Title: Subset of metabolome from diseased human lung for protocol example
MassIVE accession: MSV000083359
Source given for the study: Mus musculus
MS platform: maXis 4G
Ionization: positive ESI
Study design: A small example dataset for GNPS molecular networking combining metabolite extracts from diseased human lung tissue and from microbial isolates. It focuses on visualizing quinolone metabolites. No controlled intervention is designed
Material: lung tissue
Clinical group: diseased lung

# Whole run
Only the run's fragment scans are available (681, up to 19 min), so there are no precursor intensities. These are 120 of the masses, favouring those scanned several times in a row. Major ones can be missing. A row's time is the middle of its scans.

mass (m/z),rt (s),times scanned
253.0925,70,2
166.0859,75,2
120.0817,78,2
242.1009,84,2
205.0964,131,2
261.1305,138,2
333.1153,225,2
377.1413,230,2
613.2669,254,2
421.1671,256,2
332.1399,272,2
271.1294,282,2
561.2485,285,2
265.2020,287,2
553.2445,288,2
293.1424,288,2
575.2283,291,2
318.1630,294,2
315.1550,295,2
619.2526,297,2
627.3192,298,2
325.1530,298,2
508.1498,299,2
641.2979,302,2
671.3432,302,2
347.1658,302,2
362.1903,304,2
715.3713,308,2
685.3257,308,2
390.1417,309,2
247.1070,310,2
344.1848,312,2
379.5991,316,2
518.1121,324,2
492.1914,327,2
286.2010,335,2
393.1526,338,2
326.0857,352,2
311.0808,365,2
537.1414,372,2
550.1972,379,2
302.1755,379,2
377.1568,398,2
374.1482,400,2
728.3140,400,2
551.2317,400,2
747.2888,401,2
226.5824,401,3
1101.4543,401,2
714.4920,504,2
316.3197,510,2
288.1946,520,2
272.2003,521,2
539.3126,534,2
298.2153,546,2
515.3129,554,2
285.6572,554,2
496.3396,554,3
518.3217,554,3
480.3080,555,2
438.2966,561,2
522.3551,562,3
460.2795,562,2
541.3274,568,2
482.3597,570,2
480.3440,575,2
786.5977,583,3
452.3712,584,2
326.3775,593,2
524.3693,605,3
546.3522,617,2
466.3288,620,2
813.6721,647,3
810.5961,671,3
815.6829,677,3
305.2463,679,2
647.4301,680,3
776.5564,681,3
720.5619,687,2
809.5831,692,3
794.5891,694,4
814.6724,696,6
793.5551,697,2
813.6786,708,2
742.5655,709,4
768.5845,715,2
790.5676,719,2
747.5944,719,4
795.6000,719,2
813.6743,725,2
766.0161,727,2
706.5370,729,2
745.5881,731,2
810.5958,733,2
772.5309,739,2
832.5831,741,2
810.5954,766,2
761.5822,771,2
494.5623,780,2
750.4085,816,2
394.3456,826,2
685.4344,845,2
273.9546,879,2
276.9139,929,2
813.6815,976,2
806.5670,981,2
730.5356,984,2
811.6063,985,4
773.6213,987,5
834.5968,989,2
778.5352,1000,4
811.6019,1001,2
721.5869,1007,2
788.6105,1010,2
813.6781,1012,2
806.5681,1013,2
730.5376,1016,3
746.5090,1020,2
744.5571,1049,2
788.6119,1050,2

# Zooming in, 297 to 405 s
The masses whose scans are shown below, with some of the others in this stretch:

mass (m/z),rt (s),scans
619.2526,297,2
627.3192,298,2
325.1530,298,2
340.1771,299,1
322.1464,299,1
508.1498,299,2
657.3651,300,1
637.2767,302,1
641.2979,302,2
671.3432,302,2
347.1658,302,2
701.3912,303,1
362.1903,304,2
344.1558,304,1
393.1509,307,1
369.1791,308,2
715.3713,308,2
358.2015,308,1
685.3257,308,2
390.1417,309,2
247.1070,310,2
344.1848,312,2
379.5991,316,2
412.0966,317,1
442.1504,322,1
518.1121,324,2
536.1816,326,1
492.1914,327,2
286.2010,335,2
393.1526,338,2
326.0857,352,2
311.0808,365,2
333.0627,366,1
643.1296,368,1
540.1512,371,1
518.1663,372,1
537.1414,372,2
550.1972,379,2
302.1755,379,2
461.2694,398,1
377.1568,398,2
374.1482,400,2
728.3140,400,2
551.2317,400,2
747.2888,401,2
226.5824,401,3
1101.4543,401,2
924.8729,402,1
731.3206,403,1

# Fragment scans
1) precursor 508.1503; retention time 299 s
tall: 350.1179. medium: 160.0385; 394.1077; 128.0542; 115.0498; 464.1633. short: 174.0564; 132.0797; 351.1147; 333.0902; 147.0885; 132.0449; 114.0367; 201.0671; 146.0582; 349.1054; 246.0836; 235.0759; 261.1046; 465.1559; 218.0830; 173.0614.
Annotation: C21H26N5O8S+; most likely C21H25N5O8S as [M+H]+. No structure assigned. Confidence 0.95.
Fragment ions: 114.0367: C5H8NS+; 115.0498: C4H7N2O2+; 128.0542: C6H10NS+; 132.0449: C8H6NO+; 132.0797: C9H10N+; 147.0885: C4H11N4O2+; 160.0385: C9H6NO2+; 350.1179: C16H20N3O4S+; 464.1633: C20H26N5O6S+
Structure candidates for C21H25N5O8S [M+H]+, most likely first: CC1(C)SC(C(NC(=O)C(NC(=O)N2CCNC(=O)C2=O)c2ccccc2)C(=O)O)NC1C(=O)O (in silico) 0.13; other 0.87

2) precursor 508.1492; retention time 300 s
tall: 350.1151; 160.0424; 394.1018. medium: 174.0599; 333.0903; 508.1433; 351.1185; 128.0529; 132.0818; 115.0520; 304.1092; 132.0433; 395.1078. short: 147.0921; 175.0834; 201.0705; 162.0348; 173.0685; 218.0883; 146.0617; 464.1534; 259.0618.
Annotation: C21H26N5O8S+; most likely C21H25N5O8S as [M+H]+. No structure assigned. Confidence 0.96.
Fragment ions: 115.0520: C4H7N2O2+; 128.0529: C6H10NS+; 132.0433: C8H6NO+; 132.0818: C9H10N+; 147.0921: C9H11N2+; 160.0424: C6H10NO2S+; 174.0599: C7H12NO2S+; 175.0834: C5H11N4O3+; 218.0883: C6H12N5O4+; 508.1433: precursor
Structure candidates for C21H25N5O8S [M+H]+, most likely first: CC1(C)SC(C(NC(=O)C(NC(=O)N2CCNC(=O)C2=O)c2ccccc2)C(=O)O)NC1C(=O)O (in silico) 0.13; other 0.87

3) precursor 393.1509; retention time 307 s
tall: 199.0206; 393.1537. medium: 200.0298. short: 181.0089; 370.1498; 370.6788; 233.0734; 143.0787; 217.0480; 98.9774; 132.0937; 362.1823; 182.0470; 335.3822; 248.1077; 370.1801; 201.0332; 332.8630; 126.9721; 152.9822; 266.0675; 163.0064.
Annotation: Tentative composition C18H26NaO8+. Confidence 0.74.
Fragment ions: 181.0089: C6H6NaO5+; 199.0206: C6H8NaO6+; 217.0480: C10H10NaO4+; 393.1537: precursor
Structure candidates for C18H26O8 [M+Na]+, most likely first: CC(C)c1cc(OC2OC(C(=O)O)C(O)C(O)C2O)cc(C(C)C)c1O 0.20; other 0.80

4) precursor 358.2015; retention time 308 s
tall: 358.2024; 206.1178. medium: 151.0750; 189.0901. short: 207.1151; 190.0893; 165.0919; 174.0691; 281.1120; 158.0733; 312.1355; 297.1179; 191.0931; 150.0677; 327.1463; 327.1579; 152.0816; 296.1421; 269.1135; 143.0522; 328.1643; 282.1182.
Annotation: Formula C21H27NO4, ion [M+H]+. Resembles Laudanosine (C1Cc2cc(OC)c(OC)cc2C(Cc2ccc(OC)c(OC)c2)N1C) but not peak for peak; possibly an isomer. Compound class: Organoheterocyclic compounds > Isoquinolines and derivatives.
Fragment ions: 151.0750: C9H11O2+; 165.0919: C10H13O2+; 189.0901: C12H13O2+; 206.1178: C12H16NO2+; 207.1151: C16H15+; 327.1579: C20H23O4+; 358.2024: precursor

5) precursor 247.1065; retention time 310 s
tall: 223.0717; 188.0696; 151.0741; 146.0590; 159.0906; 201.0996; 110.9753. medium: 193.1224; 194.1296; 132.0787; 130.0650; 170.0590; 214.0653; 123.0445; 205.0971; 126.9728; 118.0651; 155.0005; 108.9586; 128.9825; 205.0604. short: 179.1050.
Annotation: [M+H]+ of C13H14N2O3; best candidate, uncertain: N-Acetyltryptophan, CC(=O)NC(Cc1c[nH]c2ccccc12)C(=O)O.

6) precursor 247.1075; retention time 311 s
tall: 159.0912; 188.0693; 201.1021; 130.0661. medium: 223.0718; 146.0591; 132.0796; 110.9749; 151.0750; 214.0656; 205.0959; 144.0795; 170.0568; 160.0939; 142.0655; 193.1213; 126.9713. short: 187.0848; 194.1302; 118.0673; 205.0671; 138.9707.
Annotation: C13H14N2O3, [M+H]+: N-Acetyltryptophan or an isomer (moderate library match). CC(=O)NC(Cc1c[nH]c2ccccc12)C(=O)O. Compound class: Carboxylic acids and derivatives.
Fragment ions: 130.0661: C9H8N+; 132.0796: C9H10N+; 142.0655: C10H8N+; 144.0795: C10H10N+; 146.0591: C9H8NO+; 159.0912: C10H11N2+; 187.0848: C11H11N2O+; 188.0693: C11H10NO2+; 201.1021: C12H13N2O+; 205.0959: C11H13N2O2+

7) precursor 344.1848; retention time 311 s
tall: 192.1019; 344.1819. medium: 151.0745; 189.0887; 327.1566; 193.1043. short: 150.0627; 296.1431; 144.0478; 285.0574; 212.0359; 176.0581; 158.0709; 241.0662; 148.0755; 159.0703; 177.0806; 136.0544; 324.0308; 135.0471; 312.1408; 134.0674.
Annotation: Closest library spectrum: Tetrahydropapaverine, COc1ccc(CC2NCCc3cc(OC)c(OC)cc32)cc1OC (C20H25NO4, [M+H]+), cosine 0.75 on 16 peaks; too weak to name it. No confident formula. Precursor loses NH3 to 327.1566.

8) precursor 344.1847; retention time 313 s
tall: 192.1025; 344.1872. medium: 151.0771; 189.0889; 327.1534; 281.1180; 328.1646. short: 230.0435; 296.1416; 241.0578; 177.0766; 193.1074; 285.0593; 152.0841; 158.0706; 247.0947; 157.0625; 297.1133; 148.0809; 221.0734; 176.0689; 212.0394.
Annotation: C20H25NO4, [M+H]+: Tetrahydropapaverine or an isomer (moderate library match). c1c2c(cc(OC)c1OC)C(Cc1ccc(OC)c(OC)c1)NCC2. Compound class: Organoheterocyclic compounds > Isoquinolines and derivatives.
Fragment ions: 151.0771: C9H11O2+; 189.0889: C12H13O2+; 192.1025: C11H14NO2+; 281.1180: C18H17O3+; 344.1872: precursor

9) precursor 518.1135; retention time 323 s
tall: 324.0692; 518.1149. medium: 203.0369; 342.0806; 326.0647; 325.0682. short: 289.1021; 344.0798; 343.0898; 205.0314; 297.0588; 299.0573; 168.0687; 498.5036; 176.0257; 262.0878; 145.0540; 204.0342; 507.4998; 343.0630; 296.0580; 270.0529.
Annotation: [M+H]+ of C24H21ClFN3O7; a weak lead is 1-hydroxymidazolam beta-glucuronide, O=C(O)C1OC(OCc2ncc3n2-c2ccc(Cl)cc2C(c2ccccc2F)=NC3)C(O)C(O)C1O or something close to it. Confidence 0.64. Class: Benzodiazepines.
Fragment ions: 145.0540: C6H10ClN2+; 168.0687: C5H12ClFN3+; 342.0806: C18H14ClFN3O+; 518.1149: precursor

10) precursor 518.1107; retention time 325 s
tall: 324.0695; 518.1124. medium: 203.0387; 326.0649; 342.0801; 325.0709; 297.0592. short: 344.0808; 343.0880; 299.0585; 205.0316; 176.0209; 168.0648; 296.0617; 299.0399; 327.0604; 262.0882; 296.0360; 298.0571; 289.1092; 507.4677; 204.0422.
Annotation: [M+H]+ of C24H21ClFN3O7; a weak lead is 1-hydroxymidazolam beta-glucuronide, O=C(O)C1OC(OCc2ncc3n2-c2ccc(Cl)cc2C(c2ccccc2F)=NC3)C(O)C(O)C1O or something close to it. Confidence 0.64. Class: Benzodiazepines.
Fragment ions: 297.0592: C17H11ClFN2+; 342.0801: C18H14ClFN3O+; 518.1124: precursor

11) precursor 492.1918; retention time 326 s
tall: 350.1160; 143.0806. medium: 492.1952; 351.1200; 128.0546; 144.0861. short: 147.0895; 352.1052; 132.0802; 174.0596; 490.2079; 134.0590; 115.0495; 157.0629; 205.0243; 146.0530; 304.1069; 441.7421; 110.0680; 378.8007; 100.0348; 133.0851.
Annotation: [M+H]+ of C22H29N5O6S, probably CCN1CCN(C(=O)NC(C(=O)NCC2NC(C(=O)O)C(C)(C)S2)c2ccccc2)C(=O)C1=O. Confidence 0.73. Class: Carboxylic acids and derivatives.
Fragment ions: 115.0495: C4H7N2O2+; 128.0546: C6H10NS+; 132.0802: C9H10N+; 134.0590: C8H8NO+; 143.0806: C6H11N2O2+ (piece *N1CCN(CC)C(=O)C1=O); 174.0596: C7H12NO2S+ (piece *CC1NC(C(=O)O)C(C)(C)S1); 352.1052: C14H18N5O4S+; 492.1952: precursor
Structure candidates for C22H29N5O6S [M+H]+, most likely first: CCN1CCN(C(=O)NC(C(=O)NCC2NC(C(=O)O)C(C)(C)S2)c2ccccc2)C(=O)C1=O 0.73; other 0.27

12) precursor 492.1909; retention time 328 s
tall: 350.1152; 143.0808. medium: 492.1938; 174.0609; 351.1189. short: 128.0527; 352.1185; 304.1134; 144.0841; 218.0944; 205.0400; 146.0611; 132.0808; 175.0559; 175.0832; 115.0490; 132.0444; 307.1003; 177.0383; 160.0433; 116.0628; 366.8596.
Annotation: [M+H]+ of C22H29N5O6S, probably CCN1CCN(C(=O)NC(C(=O)NCC2NC(C(=O)O)C(C)(C)S2)c2ccccc2)C(=O)C1=O. Confidence 0.75. Class: Carboxylic acids and derivatives.
Fragment ions: 128.0527: C6H10NS+; 132.0808: C9H10N+; 143.0808: C6H11N2O2+ (piece *N1CCN(CC)C(=O)C1=O); 146.0611: C9H8NO+; 175.0832: C5H11N4O3+; 492.1938: precursor
Structure candidates for C22H29N5O6S [M+H]+, most likely first: CCN1CCN(C(=O)NC(C(=O)NCC2NC(C(=O)O)C(C)(C)S2)c2ccccc2)C(=O)C1=O 0.75; other 0.25

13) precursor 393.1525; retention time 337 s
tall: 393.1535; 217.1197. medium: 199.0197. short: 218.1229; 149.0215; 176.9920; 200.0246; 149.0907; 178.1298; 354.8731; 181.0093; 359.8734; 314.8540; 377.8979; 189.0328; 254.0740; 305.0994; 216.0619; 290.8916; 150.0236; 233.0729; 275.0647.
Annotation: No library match. No confident formula. Precursor loses C6H8O6 to 217.1197. Fragments with one fitting formula: 149.0907 C5H13N2O3+.

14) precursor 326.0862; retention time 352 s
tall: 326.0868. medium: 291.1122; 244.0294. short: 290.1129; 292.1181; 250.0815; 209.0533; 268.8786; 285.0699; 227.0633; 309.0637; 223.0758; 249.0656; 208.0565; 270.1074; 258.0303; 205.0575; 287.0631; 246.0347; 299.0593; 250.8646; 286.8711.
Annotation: The ion is C18H14ClFN3+.

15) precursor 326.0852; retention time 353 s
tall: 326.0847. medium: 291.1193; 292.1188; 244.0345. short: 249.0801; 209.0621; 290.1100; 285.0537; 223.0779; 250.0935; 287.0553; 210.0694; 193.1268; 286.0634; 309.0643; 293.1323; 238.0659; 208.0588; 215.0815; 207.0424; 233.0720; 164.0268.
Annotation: [M+H]+ of C18H13ClFN3: Midazolam, Cc1ncc2n1-c1ccc(Cl)cc1C(c1ccccc1F)=NC2. Confidence 0.92. Class: Benzodiazepines.
Fragment ions: 164.0268: C9H7ClN+; 210.0694: C14H9FN+; 244.0345: C14H8ClFN+; 249.0801: C16H10FN2+; 290.1100: C18H13FN3+; 326.0847: precursor
Structure candidates for C18H13ClFN3 [M+H]+, most likely first: Midazolam, Cc1ncc2n1-c1ccc(Cl)cc1C(c1ccccc1F)=NC2 0.92; other 0.08

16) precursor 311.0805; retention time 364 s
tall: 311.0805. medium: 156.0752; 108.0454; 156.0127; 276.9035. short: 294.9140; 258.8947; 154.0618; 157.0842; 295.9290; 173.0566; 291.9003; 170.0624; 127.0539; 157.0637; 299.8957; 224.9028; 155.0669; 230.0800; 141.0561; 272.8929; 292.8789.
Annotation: [M+H]+ of C12H14N4O4S; best candidate, uncertain: Sulfadimethoxine, COc1cc(NS(=O)(=O)c2ccc(N)cc2)nc(OC)n1. Confidence 0.58. Class: Benzene and substituted derivatives.
Fragment ions: 108.0454: C6H6NO+; 127.0539: C10H7+; 141.0561: C7H9O3+; 154.0618: C6H8N3O2+; 156.0127: C6H6NO2S+; 156.0752: C6H10N3O2+; 170.0624: C8H12NOS+; 173.0566: C6H9N2O4+; 311.0805: precursor
Structure candidates for C12H14N4O4S [M+H]+, most likely first: Sulfadimethoxine, COc1cc(NS(=O)(=O)c2ccc(N)cc2)nc(OC)n1 0.58; Sulfadoxine, COc1ncnc(NS(=O)(=O)c2ccc(N)cc2)c1OC 0.13; sulphamoprine, COc1cc(OC)nc(NS(=O)(=O)c2ccc(N)cc2)n1 0.07; other 0.22

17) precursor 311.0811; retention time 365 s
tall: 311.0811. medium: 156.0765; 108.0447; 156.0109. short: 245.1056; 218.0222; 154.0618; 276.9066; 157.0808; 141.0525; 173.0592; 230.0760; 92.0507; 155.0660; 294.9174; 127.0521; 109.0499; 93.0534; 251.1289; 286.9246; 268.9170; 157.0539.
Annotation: [M+H]+ of C12H14N4O4S, probably Sulfadimethoxine, COc1cc(NS(=O)(=O)c2ccc(N)cc2)nc(OC)n1. Confidence 0.77. Class: Benzene and substituted derivatives.
Fragment ions: 92.0507: C6H6N+ (piece *c1ccc(N)cc1); 108.0447: C6H6NO+; 154.0618: C6H8N3O2+ (piece *Nc1cc(OC)nc(OC)n1); 156.0109: C6H6NO2S+ (piece *S(=O)(=O)c1ccc(N)cc1); 156.0765: C6H10N3O2+ (piece *Nc1cc(OC)nc(OC)n1); 218.0222: C6H8N3O4S+ (piece *S(=O)(=O)Nc1cc(OC)nc(OC)n1); 245.1056: C12H13N4O2+; 311.0811: precursor
Structure candidates for C12H14N4O4S [M+H]+, most likely first: Sulfadimethoxine, COc1cc(NS(=O)(=O)c2ccc(N)cc2)nc(OC)n1 0.77; sulphamoprine, COc1cc(OC)nc(NS(=O)(=O)c2ccc(N)cc2)n1 0.09; Sulfadoxine, COc1ncnc(NS(=O)(=O)c2ccc(N)cc2)c1OC 0.05; other 0.09

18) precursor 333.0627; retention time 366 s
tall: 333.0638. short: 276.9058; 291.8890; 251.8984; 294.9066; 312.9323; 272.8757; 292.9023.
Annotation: Elutes with scan 17, and together they fit one molecule, C12H14N4O4S, as [M+H]+ there and [M+Na]+ here. That would make the ion C12H14N4NaO4S+.

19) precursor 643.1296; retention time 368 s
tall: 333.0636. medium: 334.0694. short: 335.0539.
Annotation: The ion is C24H28N8NaO8S2+. Confidence 0.98.

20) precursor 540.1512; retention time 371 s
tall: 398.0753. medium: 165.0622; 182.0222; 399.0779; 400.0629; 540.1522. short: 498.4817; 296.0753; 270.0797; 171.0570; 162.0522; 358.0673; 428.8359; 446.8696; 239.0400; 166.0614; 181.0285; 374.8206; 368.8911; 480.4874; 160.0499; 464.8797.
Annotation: Likely piperacillin, CCN1CCN(C(=O)NC(C(=O)NC2C(=O)N3C2SC(C)(C)C3C(=O)O)c2ccccc2)C(=O)C1=O or a close isomer (C23H27N5O7S, [M+Na]+). Confidence 0.82. Class: Carboxylic acids and derivatives.

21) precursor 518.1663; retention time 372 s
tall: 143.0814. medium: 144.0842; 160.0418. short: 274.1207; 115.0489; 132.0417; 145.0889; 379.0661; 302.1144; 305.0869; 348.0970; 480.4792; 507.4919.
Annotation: Comes out with scan 20, and the two masses fit one molecule, C23H27N5O7S, as [M+Na]+ there and [M+H]+ here. Tentative: piperacillin (C23H27N5O7S, [M+H]+), CCN1CCN(C(=O)NC(C(=O)NC2C(=O)N3C2SC(C)(C)C3C(=O)O)c2ccccc2)C(=O)C1=O, or a close isomer. (Organic acids and derivatives > Carboxylic acids and derivatives).
Fragment ions: 143.0814: C6H11N2O2+; 160.0418: C6H10NO2S+

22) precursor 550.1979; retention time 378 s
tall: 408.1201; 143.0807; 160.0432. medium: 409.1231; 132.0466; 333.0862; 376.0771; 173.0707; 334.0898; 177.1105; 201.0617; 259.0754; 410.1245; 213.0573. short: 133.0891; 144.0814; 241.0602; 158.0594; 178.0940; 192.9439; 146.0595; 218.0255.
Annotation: Tentative composition C24H32N5O8S+. Confidence 0.56.
Fragment ions: 132.0466: C5H10NOS+; 143.0807: C6H11N2O2+; 146.0595: C9H8NO+; 158.0594: C10H8NO+; 160.0432: C6H10NO2S+; 173.0707: C10H9N2O+; 192.9439: C4HO7S+; 213.0573: C10H13O3S+; 334.0898: C16H16NO7+
Structure candidates for C24H31N5O8S [M+H]+, most likely first: CCN1CCN(C(=O)NC(C(=O)NC(C(=O)OC)C2NC(C(=O)O)C(C)(C)S2)c2ccccc2)C(=O)C1=O 0.09; CCN1CCN(C(=O)NC(C(=O)NC(C(=O)O)C2NC(C(=O)OC)C(C)(C)S2)c2ccccc2)C(=O)C1=O (in silico) 0.05; other 0.86

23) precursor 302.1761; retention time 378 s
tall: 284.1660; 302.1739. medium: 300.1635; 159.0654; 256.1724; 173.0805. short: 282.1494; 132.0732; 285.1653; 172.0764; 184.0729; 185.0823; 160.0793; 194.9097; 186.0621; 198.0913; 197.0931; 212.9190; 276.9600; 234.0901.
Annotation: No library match. No confident formula. Precursor loses H2O to 284.1660, CH2O2 to 256.1724.

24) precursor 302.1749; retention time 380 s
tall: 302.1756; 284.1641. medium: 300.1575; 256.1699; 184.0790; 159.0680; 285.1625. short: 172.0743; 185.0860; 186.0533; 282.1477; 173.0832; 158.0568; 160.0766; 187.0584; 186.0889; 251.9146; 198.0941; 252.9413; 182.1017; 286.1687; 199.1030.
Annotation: C18H24NO3+; most likely C18H23NO3 as [M+H]+. No structure assigned. Confidence 0.97. Class: Quinolines and derivatives.
Fragment ions: 160.0766: C10H10NO+; 172.0743: C11H10NO+; 186.0533: C11H8NO2+; 256.1699: C17H22NO+; 284.1641: C18H22NO2+; 302.1756: precursor

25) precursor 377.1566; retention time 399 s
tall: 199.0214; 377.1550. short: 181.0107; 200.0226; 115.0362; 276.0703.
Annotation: Tentative composition C18H26NaO7+. Confidence 0.74.
Fragment ions: 181.0107: C6H6NaO5+; 377.1550: precursor
Structure candidates for C18H26O7 [M+Na]+, most likely first: Propofol .beta.-Glucuronide, CC(C)c1cccc(C(C)C)c1OC1OC(C(=O)O)C(O)C(O)C1O 0.17; other 0.83

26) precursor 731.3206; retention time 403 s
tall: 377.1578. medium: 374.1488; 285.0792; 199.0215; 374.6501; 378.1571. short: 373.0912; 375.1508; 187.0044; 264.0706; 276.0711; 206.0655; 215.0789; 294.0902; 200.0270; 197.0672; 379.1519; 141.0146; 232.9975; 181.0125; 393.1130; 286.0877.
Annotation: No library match. Formula candidates: C40H47N2O11+, score 0.09.

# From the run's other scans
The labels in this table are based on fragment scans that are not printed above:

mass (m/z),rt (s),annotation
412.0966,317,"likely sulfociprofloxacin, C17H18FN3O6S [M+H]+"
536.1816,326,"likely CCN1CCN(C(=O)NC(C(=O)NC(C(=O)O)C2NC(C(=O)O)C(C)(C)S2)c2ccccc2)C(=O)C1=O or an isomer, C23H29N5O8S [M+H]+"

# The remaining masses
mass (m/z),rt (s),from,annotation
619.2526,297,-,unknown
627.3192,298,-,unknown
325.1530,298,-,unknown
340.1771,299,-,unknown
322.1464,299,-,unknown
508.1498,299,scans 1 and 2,probably C21H25N5O8S [M+H]+
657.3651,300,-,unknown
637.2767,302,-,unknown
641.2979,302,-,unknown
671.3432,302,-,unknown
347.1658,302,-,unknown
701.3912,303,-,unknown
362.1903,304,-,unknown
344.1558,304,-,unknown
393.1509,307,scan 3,tentatively C18H26NaO8+
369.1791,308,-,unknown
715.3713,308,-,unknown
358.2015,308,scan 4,"tentatively Laudanosine or an isomer, C21H27NO4 [M+H]+"
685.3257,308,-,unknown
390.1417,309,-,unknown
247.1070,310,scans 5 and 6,"tentatively N-Acetyltryptophan, C13H14N2O3 [M+H]+"
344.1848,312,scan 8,"tentatively Tetrahydropapaverine or an isomer, C20H25NO4 [M+H]+"
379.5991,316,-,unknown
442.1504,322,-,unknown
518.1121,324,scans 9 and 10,"tentatively 1-hydroxymidazolam beta-glucuronide or an isomer, C24H21ClFN3O7 [M+H]+"
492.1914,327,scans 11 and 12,"likely CCN1CCN(C(=O)NC(C(=O)NCC2NC(C(=O)O)C(C)(C)S2)c2ccccc2)C(=O)C1=O, C22H29N5O6S [M+H]+"
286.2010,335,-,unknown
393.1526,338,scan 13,unknown
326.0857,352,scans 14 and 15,"Midazolam, C18H13ClFN3 [M+H]+"
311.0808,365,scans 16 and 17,"likely Sulfadimethoxine, C12H14N4O4S [M+H]+, often an added standard"
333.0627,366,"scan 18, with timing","probably [M+Na]+ of the molecule that gives 311.0808 (likely Sulfadimethoxine), often an added standard"
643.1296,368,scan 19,C24H28N8NaO8S2+
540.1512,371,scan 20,"likely piperacillin or an isomer, C23H27N5O7S [M+Na]+"
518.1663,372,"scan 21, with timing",probably [M+H]+ of the molecule that gives 540.1512 (likely piperacillin or an isomer)
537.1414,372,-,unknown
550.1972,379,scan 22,tentatively C24H32N5O8S+
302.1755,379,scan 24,probably C18H23NO3 [M+H]+
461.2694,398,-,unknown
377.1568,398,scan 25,tentatively C18H26NaO7+
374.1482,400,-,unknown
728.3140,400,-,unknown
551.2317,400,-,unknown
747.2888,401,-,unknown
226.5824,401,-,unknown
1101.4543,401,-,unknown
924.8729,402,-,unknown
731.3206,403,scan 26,unknown

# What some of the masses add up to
- At 365 s, 2 masses probably come from one molecule, likely Sulfadimethoxine (C12H14N4O4S), often an added standard: 311.0808 [M+H]+ and 333.0627 [M+Na]+.
- At 371 s, 2 masses probably come from one molecule, likely piperacillin or an isomer (C23H27N5O7S): 540.1512 [M+Na]+ and 518.1663 [M+H]+.